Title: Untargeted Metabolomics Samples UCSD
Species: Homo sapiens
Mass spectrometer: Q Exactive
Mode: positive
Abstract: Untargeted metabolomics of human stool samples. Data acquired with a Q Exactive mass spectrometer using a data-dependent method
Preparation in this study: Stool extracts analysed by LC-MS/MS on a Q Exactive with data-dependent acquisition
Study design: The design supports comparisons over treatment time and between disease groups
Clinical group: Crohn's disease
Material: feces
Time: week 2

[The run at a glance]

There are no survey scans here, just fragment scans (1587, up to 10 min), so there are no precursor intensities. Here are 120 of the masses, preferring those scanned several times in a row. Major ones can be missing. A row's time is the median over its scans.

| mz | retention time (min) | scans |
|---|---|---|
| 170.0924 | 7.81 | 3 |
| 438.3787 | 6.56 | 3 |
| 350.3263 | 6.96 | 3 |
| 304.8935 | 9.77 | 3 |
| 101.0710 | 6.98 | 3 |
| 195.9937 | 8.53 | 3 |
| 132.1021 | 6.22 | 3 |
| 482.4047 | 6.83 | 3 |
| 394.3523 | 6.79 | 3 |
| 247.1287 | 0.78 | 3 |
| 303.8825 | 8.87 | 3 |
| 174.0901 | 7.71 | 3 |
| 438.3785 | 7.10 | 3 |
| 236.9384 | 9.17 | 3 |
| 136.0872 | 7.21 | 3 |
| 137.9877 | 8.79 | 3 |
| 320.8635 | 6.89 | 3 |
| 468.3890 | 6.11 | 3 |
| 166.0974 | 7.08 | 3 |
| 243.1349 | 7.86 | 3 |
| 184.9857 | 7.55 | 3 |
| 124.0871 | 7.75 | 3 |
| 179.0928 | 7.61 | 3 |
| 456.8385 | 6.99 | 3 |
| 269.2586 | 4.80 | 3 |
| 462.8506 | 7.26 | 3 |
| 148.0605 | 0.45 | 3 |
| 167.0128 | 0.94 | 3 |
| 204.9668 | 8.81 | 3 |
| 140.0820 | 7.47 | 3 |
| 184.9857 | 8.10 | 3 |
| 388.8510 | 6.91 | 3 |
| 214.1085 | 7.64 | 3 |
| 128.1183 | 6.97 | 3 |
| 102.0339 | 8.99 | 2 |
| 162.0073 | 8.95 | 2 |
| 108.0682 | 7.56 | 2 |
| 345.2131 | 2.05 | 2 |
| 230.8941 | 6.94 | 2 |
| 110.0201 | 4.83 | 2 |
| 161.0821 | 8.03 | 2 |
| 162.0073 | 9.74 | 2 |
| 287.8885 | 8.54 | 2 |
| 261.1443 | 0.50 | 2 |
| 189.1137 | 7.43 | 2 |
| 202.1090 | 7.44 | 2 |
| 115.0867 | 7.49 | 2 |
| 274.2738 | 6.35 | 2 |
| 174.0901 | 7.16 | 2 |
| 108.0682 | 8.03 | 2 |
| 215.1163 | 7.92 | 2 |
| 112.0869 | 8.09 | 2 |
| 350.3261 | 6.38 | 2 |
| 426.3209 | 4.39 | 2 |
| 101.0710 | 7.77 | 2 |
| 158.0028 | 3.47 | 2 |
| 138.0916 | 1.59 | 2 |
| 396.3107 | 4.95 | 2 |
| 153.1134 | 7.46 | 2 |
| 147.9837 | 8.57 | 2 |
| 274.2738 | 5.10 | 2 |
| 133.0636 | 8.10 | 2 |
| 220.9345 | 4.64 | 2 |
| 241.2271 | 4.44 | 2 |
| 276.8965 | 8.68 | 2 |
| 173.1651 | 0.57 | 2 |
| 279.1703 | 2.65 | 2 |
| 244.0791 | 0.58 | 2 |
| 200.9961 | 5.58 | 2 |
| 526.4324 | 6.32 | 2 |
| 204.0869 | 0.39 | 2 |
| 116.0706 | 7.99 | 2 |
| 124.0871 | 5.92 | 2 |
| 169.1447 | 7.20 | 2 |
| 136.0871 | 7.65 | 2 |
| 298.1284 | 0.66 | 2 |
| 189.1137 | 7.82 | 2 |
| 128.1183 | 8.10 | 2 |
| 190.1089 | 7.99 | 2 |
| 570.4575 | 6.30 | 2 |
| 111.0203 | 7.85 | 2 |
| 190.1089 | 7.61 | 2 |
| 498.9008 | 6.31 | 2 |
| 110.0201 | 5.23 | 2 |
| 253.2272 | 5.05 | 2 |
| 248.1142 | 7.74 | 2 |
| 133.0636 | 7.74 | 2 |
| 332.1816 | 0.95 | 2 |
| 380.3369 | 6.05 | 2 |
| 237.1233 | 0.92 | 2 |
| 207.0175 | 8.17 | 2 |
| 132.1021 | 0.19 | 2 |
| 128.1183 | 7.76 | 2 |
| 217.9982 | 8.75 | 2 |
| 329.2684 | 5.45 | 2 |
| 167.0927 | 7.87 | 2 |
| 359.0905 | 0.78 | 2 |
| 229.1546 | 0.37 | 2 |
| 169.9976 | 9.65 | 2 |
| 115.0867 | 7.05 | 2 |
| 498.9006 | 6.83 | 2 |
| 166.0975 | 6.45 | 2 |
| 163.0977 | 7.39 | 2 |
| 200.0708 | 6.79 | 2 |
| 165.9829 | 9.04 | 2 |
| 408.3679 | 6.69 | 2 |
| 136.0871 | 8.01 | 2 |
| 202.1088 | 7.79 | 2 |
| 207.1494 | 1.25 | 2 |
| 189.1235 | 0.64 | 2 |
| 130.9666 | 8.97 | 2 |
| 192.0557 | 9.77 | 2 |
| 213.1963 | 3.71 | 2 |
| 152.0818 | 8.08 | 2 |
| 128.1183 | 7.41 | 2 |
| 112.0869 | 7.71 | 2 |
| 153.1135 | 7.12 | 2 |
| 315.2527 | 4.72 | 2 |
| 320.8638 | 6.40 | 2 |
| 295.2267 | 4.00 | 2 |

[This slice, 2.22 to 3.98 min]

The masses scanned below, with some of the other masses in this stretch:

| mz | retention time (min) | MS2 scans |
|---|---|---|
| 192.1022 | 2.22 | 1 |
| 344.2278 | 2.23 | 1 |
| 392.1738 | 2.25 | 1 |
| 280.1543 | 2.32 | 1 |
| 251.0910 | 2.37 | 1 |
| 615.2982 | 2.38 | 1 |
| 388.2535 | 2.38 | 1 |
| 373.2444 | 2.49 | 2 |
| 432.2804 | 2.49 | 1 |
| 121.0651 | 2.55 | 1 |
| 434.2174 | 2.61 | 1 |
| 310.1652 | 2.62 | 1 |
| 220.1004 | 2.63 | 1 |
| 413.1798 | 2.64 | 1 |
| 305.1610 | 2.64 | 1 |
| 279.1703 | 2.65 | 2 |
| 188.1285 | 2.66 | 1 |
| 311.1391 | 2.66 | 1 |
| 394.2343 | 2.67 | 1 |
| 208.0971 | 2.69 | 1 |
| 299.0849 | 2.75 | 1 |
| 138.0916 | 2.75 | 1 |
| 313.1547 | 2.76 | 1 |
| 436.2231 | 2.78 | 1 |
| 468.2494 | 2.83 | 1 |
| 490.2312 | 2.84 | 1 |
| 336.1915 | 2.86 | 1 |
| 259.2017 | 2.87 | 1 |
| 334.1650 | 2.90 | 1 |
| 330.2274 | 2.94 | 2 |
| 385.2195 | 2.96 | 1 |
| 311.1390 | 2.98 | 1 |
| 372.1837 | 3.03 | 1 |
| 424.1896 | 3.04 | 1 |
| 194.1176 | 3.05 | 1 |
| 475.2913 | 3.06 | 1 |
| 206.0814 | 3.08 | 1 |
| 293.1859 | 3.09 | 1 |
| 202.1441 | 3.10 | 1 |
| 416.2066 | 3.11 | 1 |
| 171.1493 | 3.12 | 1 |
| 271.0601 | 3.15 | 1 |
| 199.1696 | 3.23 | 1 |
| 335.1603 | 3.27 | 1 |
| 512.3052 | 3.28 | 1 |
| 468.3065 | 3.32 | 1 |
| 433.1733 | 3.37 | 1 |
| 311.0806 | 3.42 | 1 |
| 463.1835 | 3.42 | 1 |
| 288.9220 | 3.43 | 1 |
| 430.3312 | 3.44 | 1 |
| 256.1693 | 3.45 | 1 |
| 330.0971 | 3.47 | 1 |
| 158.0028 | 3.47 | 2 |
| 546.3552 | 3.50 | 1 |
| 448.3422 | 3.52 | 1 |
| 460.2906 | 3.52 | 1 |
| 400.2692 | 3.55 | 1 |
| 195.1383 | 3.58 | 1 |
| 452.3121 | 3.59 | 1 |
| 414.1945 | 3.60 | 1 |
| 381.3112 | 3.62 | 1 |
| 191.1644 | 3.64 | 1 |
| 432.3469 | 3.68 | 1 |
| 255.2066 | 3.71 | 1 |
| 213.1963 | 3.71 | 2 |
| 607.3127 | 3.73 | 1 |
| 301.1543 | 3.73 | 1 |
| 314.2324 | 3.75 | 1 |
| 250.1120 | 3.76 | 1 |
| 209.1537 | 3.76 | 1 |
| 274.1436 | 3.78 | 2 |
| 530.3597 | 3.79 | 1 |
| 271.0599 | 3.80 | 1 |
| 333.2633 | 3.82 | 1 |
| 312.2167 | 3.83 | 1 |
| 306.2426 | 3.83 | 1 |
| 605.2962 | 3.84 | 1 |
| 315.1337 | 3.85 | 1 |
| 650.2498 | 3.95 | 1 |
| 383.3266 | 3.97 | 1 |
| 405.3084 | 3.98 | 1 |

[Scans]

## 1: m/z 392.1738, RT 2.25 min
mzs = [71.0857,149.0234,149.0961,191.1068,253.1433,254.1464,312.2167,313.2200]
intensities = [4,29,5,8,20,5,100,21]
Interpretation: Mass differences fit SO3 to 312.2167. Candidate ion formulas, none certain: C17H30NO7S+, score 0.68. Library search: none.

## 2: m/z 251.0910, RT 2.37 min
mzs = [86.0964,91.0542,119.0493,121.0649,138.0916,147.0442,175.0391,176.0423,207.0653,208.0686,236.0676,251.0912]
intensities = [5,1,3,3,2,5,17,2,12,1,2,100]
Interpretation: Mass differences fit C5H8O4 to 119.0493. By mass alone: 121.0649 C8H9O+, 91.0542 C7H7+, 86.0964 C5H12N+. Commonly read as 86.0964 (leucine or isoleucine immonium), though other structures fit. No confident formula. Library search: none.

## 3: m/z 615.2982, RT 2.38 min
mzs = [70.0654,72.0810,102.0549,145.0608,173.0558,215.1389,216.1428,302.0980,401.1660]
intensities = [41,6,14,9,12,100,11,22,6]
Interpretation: By mass alone: 173.0558 C6H9N2O4+, 145.0608 C5H9N2O3+, 102.0549 C4H8NO2+, 72.0810 C4H10N+, 70.0654 C4H8N+. Commonly read as 70.0654 (proline immonium), though other structures fit. Candidate ion formulas, none certain: C26H43N6O11+, score 0.33. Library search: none.

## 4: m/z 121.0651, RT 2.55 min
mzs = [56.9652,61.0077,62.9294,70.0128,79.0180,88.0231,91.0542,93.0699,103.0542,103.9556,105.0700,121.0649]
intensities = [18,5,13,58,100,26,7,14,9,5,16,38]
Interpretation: Mass differences fit CO to 93.0699, C3H6 to 79.0180. The ion is C8H9O+.

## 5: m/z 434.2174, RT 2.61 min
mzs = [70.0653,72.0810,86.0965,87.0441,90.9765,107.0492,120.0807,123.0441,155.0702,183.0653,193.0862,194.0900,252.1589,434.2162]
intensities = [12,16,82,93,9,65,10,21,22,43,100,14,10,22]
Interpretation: Peaks explained: 193.0862 C11H13O3+, 87.0441 C4H7O2+, 86.0965 C5H12N+. Best ion formula, uncertain: C23H32NO7+. (p = 0.50)

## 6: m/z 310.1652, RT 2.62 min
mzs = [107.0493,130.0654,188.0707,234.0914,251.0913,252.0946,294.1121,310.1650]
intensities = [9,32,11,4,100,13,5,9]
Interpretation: Mass differences fit C3H9N to 251.0913. Likely Sinapine, COc1cc(C=CC(=O)OCC[N+](C)(C)C)cc(OC)c1O (C16H24NO5, [M]+). (p = 0.85). Likely class: Cinnamic acids and derivatives.
Chance of each structure for C16H24NO5 [M]+: Sinapine, COc1cc(C=CC(=O)OCC[N+](C)(C)C)cc(OC)c1O 85% | other 15%

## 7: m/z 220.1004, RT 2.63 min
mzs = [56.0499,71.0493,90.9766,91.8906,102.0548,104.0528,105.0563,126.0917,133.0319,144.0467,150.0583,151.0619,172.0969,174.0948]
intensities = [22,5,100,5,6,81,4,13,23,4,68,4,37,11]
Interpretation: Mass differences fit CH2O2 to 174.0948, CH4S to 172.0969. Peaks explained: 172.0969 C8H14NO3+, 150.0583 C5H12NO2S+, 104.0528 C4H10NS+. Likely formula C9H17NO3S ([M+H]+, ion C9H18NO3S+). (p = 0.98). Likely class: Carboxylic acids and derivatives.
Chance of each structure for C9H17NO3S [M+H]+: Met-C4:0, CCCC(=O)NC(CCSC)C(=O)O 18% | other 82%

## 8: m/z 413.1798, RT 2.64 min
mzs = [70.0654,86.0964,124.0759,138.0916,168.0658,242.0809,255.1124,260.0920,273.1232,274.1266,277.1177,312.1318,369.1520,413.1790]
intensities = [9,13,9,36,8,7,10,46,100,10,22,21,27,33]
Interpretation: Likely formula C19H26N4O5 ([M+Na]+, ion C19H26N4NaO5+). Another ion of the same compound would help confirm this. (p = 0.73)

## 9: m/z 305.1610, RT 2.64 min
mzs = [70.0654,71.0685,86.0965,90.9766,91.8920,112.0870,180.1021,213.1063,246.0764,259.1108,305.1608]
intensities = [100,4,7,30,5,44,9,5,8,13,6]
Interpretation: Assigned product ions: 180.1021 C10H14NO2+, 112.0870 C5H10N3+, 86.0965 C5H12N+, 70.0654 C4H8N+. Best ion formula, uncertain: C15H21N4O3+. (p = 0.54).
Chance of each structure for C15H20N4O3 [M+H]+: COc1cc(C=CC(=O)NC2CCCN2C(=N)N)ccc1O (in silico) 13% | other 87%

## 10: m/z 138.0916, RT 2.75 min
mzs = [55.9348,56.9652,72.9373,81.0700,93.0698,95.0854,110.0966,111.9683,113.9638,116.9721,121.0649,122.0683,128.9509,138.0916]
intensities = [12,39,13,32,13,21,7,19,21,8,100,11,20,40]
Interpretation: Peaks explained: 121.0649 C8H9O+, 110.0966 C7H12N+, 95.0854 C7H11+, 93.0698 C7H9+, 81.0700 C6H9+. The ion is C8H12NO+. (p = 0.93)

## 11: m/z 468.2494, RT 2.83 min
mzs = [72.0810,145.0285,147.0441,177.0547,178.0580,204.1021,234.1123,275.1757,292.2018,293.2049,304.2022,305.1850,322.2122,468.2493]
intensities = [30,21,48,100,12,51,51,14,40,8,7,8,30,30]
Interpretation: Tentatively COc1cc(C=CC(=O)NCCCCNCCCNC(=O)C=Cc2ccc(O)cc2)ccc1O or a related isomer (C26H33N3O5, [M+H]+). (p = 0.52).
Chance of each structure for C26H33N3O5 [M+H]+: COc1cc(C=CC(=O)NCCCCNCCCNC(=O)C=Cc2ccc(O)cc2)ccc1O 4% | COc1cc(C=CC(=O)NCCCN(CCCCN)C(=O)C=Cc2ccc(O)cc2)ccc1O 4% | COc1cc(C=CC(=O)NCCCNCCCCNC(=O)C=Cc2ccc(O)cc2)ccc1O 3% | COc1cc(C=CC(=O)N(CCCCN)CCCNC(=O)C=Cc2ccc(O)cc2)ccc1O 3% | other 86%

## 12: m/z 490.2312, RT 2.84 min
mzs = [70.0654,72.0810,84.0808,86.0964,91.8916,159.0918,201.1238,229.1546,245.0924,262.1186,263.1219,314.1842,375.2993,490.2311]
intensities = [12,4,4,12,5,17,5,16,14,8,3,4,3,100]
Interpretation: Comes out with scan 11, and the two masses fit one molecule, C26H33N3O5, as [M+H]+ there and [M+Na]+ here. Without that clue: Tentatively COc1cc(C=CC(=O)NCCCNCCCCNC(=O)C=Cc2ccc(O)cc2)ccc1O or a related isomer (C26H33N3O5, [M+Na]+). Another ion of the same compound would help confirm this. (p = 0.52)

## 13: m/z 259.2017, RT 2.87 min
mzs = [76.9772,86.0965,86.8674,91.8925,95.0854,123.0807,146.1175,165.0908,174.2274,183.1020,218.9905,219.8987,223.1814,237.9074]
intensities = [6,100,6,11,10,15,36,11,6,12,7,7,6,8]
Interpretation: Likely formula C13H26N2O3 ([M+H]+, ion C13H27N2O3+). (p = 0.93) Likely class: Carboxylic acids and derivatives. A better scan would help confirm this.

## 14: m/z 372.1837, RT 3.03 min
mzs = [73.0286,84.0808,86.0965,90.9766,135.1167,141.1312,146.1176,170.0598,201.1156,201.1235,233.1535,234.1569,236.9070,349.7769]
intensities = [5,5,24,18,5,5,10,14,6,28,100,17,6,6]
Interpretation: Peaks explained: 233.1535 C15H21O2+, 170.0598 C11H8NO+, 146.1176 C7H16NO2+, 86.0965 C5H12N+. Best ion formula, uncertain: C18H30NO5S+. (p = 0.56)

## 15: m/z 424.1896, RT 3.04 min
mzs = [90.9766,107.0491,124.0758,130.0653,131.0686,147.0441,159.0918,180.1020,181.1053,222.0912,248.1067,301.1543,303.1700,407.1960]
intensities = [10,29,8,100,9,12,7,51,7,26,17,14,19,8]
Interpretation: Candidate ion formulas, none certain: C20H30N3O5S+, score 0.54; C22H27N5O2P+, score 0.26. The first would be C20H29N3O5S as [M+H]+. Assuming C20H30N3O5S+: assigned ions: 303.1700 C17H23N2O3+, 180.1020 C10H14NO2+, 130.0653 C9H8N+, 107.0491 C7H7O+. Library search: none.

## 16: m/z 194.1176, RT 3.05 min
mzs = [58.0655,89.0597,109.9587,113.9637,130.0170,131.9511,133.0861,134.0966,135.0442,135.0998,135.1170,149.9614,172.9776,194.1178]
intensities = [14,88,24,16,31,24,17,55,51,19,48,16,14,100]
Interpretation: Mass differences fit C3H9N to 135.0442, C2H4O2 to 134.0966. Best ion formula, uncertain: C11H16NO2+. Another ion of the same compound would help confirm this. (p = 0.70)

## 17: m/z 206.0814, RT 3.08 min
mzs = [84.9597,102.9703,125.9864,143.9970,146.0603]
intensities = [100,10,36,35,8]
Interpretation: Reads as calcium adduct ion (CaC5H16N3O3+). (p = 0.82)

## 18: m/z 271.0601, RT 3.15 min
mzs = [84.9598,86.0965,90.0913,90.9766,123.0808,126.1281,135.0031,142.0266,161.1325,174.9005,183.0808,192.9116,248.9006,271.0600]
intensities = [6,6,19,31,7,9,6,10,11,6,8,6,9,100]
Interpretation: By mass alone: 90.0913 C4H12NO+, 86.0965 C5H12N+. Commonly read as 86.0965 (leucine or isoleucine immonium), though other structures fit. No confident formula. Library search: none.

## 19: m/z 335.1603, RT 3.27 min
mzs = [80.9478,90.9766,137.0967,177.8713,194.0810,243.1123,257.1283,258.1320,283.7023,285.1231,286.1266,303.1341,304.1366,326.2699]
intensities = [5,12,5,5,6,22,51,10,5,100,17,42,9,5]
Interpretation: Mass differences fit CH4O to 303.1341. Likely formula C17H22N2O5 ([M+H]+, ion C17H23N2O5+). A better scan would help confirm this. (p = 0.86)

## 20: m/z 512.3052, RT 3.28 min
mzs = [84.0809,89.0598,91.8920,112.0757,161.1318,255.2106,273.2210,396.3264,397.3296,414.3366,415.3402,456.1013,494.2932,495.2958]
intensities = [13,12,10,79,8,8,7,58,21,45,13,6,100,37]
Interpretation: Likely formula C27H45NO6S ([M+H]+, ion C27H46NO6S+). (p = 0.80).
Chance of each structure for C27H45NO6S [M+H]+: CC1CNC2C(C)C3C(CC4C5CCC6CC(OS(=O)(=O)O)CCC6(C)C5CCC43C)OC2(O)C1 (in silico) 15% | other 85%

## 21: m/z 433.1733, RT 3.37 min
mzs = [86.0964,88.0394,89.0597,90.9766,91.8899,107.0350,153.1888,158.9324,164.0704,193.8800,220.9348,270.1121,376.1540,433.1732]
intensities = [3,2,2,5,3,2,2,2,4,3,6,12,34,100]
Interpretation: Best ion formula, uncertain: C23H26N2NaO5+. (p = 0.54)

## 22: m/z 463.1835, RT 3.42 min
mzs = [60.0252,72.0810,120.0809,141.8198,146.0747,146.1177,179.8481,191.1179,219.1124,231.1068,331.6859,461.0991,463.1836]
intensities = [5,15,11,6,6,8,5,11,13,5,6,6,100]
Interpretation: Likely Diferuloyl putrescine, COc1cc(C=CC(=O)NCCCCNC(=O)C=Cc2ccc(O)c(OC)c2)ccc1O (C24H28N2O6, [M+Na]+). Another ion of the same compound would help confirm this. (p = 0.89)

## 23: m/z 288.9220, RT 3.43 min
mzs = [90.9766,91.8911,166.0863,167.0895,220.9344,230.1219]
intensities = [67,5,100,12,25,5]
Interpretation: Likely inorganic or metal-containing ion. A better scan would help confirm this. (p = 0.77)

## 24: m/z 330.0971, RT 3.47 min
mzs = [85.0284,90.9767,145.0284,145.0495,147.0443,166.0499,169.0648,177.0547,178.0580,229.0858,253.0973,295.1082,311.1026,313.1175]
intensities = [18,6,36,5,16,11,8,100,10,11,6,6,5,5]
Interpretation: Likely formula C17H15NO6 ([M+H]+, ion C17H16NO6+). (p = 0.83). Likely class: Cinnamic acids and derivatives.
Chance of each structure for C17H15NO6 [M+H]+: N-Feruloyl-5-hydroxyanthranilic acid, COc1cc(C=CC(=O)Nc2ccc(O)cc2C(=O)O)ccc1O 32% | other 68%

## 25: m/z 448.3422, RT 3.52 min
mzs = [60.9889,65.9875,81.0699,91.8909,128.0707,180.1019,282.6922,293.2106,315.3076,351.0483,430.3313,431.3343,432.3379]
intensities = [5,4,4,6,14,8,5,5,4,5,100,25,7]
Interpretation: Mass differences fit H2O to 430.3313. The ion is C27H46NO4+. (p = 0.98) Likely class: Steroids and steroid derivatives. A better scan would help confirm this.

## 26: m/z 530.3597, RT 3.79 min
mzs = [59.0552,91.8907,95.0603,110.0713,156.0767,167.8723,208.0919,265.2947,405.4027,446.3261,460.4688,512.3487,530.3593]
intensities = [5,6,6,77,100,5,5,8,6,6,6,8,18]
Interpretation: Likely His-CDCA, CC(CCC(=O)NC(Cc1cnc[nH]1)C(=O)O)C1CCC2C3C(O)CC4CC(O)CCC4(C)C3CCC12C or a close isomer (C30H47N3O5, [M+H]+). (p = 0.80) Likely class: Steroids and steroid derivatives.

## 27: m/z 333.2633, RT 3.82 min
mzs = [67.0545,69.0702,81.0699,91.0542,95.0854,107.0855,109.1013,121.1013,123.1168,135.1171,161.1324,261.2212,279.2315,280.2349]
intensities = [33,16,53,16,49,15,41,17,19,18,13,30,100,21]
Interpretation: Level 3: related to the [M+H]+ ion of 13,14-dihydro Prostaglandin F1-alpha, CCCCCC(O)CCC1C(O)CC(O)C1CCCCCCC(=O)O, with -C2H2 (-26.0157 Da). (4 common, 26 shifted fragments) Likely C18H36O5, observed as [M+H]+. Reads as C2H2 fewer. The scaffold is a hypothesis.

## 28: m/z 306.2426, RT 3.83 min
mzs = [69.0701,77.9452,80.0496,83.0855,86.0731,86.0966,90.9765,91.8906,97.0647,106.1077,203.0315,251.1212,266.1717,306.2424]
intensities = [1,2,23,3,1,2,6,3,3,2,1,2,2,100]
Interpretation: Assigned ions: 83.0855 C6H11+, 80.0496 C5H6N+. The ion is C19H32NO2+. (p = 1.00)

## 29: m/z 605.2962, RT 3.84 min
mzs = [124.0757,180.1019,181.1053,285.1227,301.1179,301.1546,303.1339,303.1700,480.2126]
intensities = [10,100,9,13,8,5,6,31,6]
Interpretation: Assigned ions: 303.1700 C17H23N2O3+, 285.1227 C16H17N2O3+, 180.1019 C10H14NO2+, 124.0757 C7H10NO+. Likely formula C33H40N4O7 ([M+H]+, ion C33H41N4O7+). (p = 0.88) Likely class: Tetrapyrroles and derivatives.

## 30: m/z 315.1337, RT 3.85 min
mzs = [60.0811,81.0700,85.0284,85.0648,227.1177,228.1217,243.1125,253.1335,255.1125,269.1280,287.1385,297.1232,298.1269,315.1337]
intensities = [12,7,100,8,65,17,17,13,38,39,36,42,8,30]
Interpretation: The ion is C17H19N2O4+. (p = 0.95).
Chance of each structure for C17H18N2O4 [M+H]+: C=CC1=C(C)C(=O)NC1=Cc1[nH]c(C=O)c(CCC(=O)O)c1C 12% | C=CC1=C(C)C(=Cc2[nH]c(C=O)c(CCC(=O)O)c2C)NC1=O 11% | other 77%

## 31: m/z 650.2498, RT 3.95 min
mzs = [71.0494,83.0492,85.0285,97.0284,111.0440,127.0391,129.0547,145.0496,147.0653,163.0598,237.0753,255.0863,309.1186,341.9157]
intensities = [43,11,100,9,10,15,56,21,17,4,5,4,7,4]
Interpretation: Likely formula C24H40O19 ([M+NH4]+, ion C24H44NO19+). (p = 0.80).
Chance of each structure for C24H40O19 [M+NH4]+: CC1OC(OC2C(OC3C(C(=O)O)OC(COC4OC(CO)C(O)C(O)C4O)C3O)OC(C)C(O)C2O)C(O)C(O)C1O 20% | CC1OC(OC2C(O)C(C)OC(OC3C(O)OC(C)C(O)C3O)C2OC2OC(C(=O)O)C(O)C(O)C2O)C(O)C(O)C1O 8% | CC1OC(OC2C(O)C(C)OC(OC3C(C)OC(O)C(O)C3O)C2O)C(OC2OC(C(=O)O)C(O)C(O)C2O)C(O)C1O 6% | CC1OC(OC2C(O)C(C)OC(OC3C(O)C(C)OC(O)C3O)C2OC2OC(C(=O)O)C(O)C(O)C2O)C(O)C(O)C1O 4% | OCC1OC(OC2C(CO)OC(OC3C(CO)OC(C4C5COC(O5)C(O)C4O)C(O)C3O)C(O)C2O)C(O)C(O)C1O 3% | other 59%

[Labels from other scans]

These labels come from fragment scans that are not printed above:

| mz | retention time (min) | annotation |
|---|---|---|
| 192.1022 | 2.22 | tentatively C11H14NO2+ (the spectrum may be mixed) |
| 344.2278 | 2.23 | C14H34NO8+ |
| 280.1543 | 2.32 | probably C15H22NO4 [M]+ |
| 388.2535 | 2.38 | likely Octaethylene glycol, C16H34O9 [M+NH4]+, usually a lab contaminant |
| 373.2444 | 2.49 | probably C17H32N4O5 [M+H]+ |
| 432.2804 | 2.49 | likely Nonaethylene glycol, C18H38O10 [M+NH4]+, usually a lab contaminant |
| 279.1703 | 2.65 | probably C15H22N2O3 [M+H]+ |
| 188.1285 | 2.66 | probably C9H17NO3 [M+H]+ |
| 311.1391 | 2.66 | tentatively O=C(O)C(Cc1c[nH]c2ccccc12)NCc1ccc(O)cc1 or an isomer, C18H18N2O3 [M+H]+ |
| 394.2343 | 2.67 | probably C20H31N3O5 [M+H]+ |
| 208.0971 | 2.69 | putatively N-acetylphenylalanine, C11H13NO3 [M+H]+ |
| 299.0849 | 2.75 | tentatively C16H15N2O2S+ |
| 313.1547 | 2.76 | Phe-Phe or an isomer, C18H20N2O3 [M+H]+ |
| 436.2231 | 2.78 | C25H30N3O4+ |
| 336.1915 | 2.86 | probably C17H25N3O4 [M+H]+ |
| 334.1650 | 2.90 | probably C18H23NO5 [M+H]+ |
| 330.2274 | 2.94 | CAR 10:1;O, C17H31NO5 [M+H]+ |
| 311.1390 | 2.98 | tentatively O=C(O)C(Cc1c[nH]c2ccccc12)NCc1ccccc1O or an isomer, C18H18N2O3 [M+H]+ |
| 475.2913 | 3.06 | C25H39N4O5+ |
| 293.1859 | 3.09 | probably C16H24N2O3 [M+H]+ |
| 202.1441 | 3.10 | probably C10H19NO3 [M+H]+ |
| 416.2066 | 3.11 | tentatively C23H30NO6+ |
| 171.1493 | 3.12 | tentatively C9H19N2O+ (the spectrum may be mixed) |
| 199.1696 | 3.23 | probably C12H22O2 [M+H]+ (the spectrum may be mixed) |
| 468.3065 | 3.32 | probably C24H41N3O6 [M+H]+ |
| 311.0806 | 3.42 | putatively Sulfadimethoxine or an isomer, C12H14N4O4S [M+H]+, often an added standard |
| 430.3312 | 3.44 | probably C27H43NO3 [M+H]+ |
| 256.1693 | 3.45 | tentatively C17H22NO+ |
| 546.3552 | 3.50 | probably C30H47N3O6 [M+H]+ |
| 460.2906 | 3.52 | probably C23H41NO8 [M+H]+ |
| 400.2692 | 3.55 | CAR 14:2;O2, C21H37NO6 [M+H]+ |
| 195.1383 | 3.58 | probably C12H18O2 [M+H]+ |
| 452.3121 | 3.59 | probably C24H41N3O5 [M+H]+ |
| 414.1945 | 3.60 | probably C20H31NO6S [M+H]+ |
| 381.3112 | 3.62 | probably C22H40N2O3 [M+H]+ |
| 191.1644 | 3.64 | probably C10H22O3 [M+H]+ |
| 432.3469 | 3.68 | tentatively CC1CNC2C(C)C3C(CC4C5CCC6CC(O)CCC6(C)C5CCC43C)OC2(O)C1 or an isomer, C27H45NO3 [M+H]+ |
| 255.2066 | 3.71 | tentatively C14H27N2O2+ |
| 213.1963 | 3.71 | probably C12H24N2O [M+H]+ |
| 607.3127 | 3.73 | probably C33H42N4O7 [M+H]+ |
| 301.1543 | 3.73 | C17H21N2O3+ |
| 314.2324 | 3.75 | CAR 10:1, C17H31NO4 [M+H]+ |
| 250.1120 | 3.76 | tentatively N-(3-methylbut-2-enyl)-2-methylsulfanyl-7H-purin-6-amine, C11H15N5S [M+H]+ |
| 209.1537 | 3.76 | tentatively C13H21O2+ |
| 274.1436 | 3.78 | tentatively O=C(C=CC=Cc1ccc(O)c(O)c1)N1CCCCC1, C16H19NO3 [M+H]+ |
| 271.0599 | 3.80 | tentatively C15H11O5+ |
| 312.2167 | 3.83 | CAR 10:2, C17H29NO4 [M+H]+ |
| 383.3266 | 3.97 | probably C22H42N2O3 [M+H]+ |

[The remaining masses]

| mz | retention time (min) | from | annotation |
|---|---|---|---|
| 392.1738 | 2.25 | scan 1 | unknown |
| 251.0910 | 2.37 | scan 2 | unknown |
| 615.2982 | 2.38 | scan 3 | unknown |
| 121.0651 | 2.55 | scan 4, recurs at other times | probably C8H9O+ (perhaps background, or a peak's tail) |
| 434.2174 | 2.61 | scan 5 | tentatively C23H32NO7+ |
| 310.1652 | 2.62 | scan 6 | likely Sinapine, C16H24NO5 [M]+ |
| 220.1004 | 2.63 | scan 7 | probably C9H17NO3S [M+H]+ |
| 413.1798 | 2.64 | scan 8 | probably C19H26N4O5 [M+Na]+ |
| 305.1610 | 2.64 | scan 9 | tentatively C15H21N4O3+ |
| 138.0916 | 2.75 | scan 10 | C8H12NO+ |
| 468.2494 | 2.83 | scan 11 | tentatively COc1cc(C=CC(=O)NCCCCNCCCNC(=O)C=Cc2ccc(O)cc2)ccc1O or an isomer, C26H33N3O5 [M+H]+ |
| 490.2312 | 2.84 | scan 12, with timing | tentatively COc1cc(C=CC(=O)NCCCNCCCCNC(=O)C=Cc2ccc(O)cc2)ccc1O or an isomer, C26H33N3O5 [M+Na]+, though it may just be [M+Na]+ of the molecule that gives 468.2494 (C26H33N3O5) |
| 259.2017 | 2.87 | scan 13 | probably C13H26N2O3 [M+H]+ |
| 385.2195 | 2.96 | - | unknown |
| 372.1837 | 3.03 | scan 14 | tentatively C18H30NO5S+ |
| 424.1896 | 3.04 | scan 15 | unknown |
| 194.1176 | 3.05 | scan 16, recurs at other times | tentatively C11H16NO2+ (perhaps background, or a peak's tail) |
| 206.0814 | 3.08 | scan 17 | probably a calcium adduct ion |
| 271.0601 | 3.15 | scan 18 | unknown |
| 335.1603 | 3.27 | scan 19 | probably C17H22N2O5 [M+H]+ |
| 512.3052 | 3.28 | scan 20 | probably C27H45NO6S [M+H]+ |
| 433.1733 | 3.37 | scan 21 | tentatively C23H26N2NaO5+ |
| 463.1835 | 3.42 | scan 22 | likely Diferuloyl putrescine, C24H28N2O6 [M+Na]+ |
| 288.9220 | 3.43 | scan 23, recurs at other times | probably an inorganic or metal-containing ion (perhaps background, or a peak's tail) |
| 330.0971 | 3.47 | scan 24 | probably C17H15NO6 [M+H]+ |
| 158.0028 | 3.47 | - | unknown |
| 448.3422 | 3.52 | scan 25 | probably C27H46NO4+ |
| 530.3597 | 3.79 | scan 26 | likely His-CDCA or an isomer, C30H47N3O5 [M+H]+ |
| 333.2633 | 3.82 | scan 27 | probably C18H36O5 [M+H]+ |
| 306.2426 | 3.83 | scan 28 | C19H32NO2+ |
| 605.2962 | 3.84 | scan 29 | probably C33H40N4O7 [M+H]+ |
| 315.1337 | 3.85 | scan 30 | C17H19N2O4+ |
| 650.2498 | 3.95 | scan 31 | probably C24H40O19 [M+NH4]+ |
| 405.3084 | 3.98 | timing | probably [M+Na]+ of the molecule that gives 383.3266 (C22H42N2O3) |

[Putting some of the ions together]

- At 3.97 min, 2 masses probably come from one molecule, C22H42N2O3: 383.3266 [M+H]+ and 405.3084 [M+Na]+.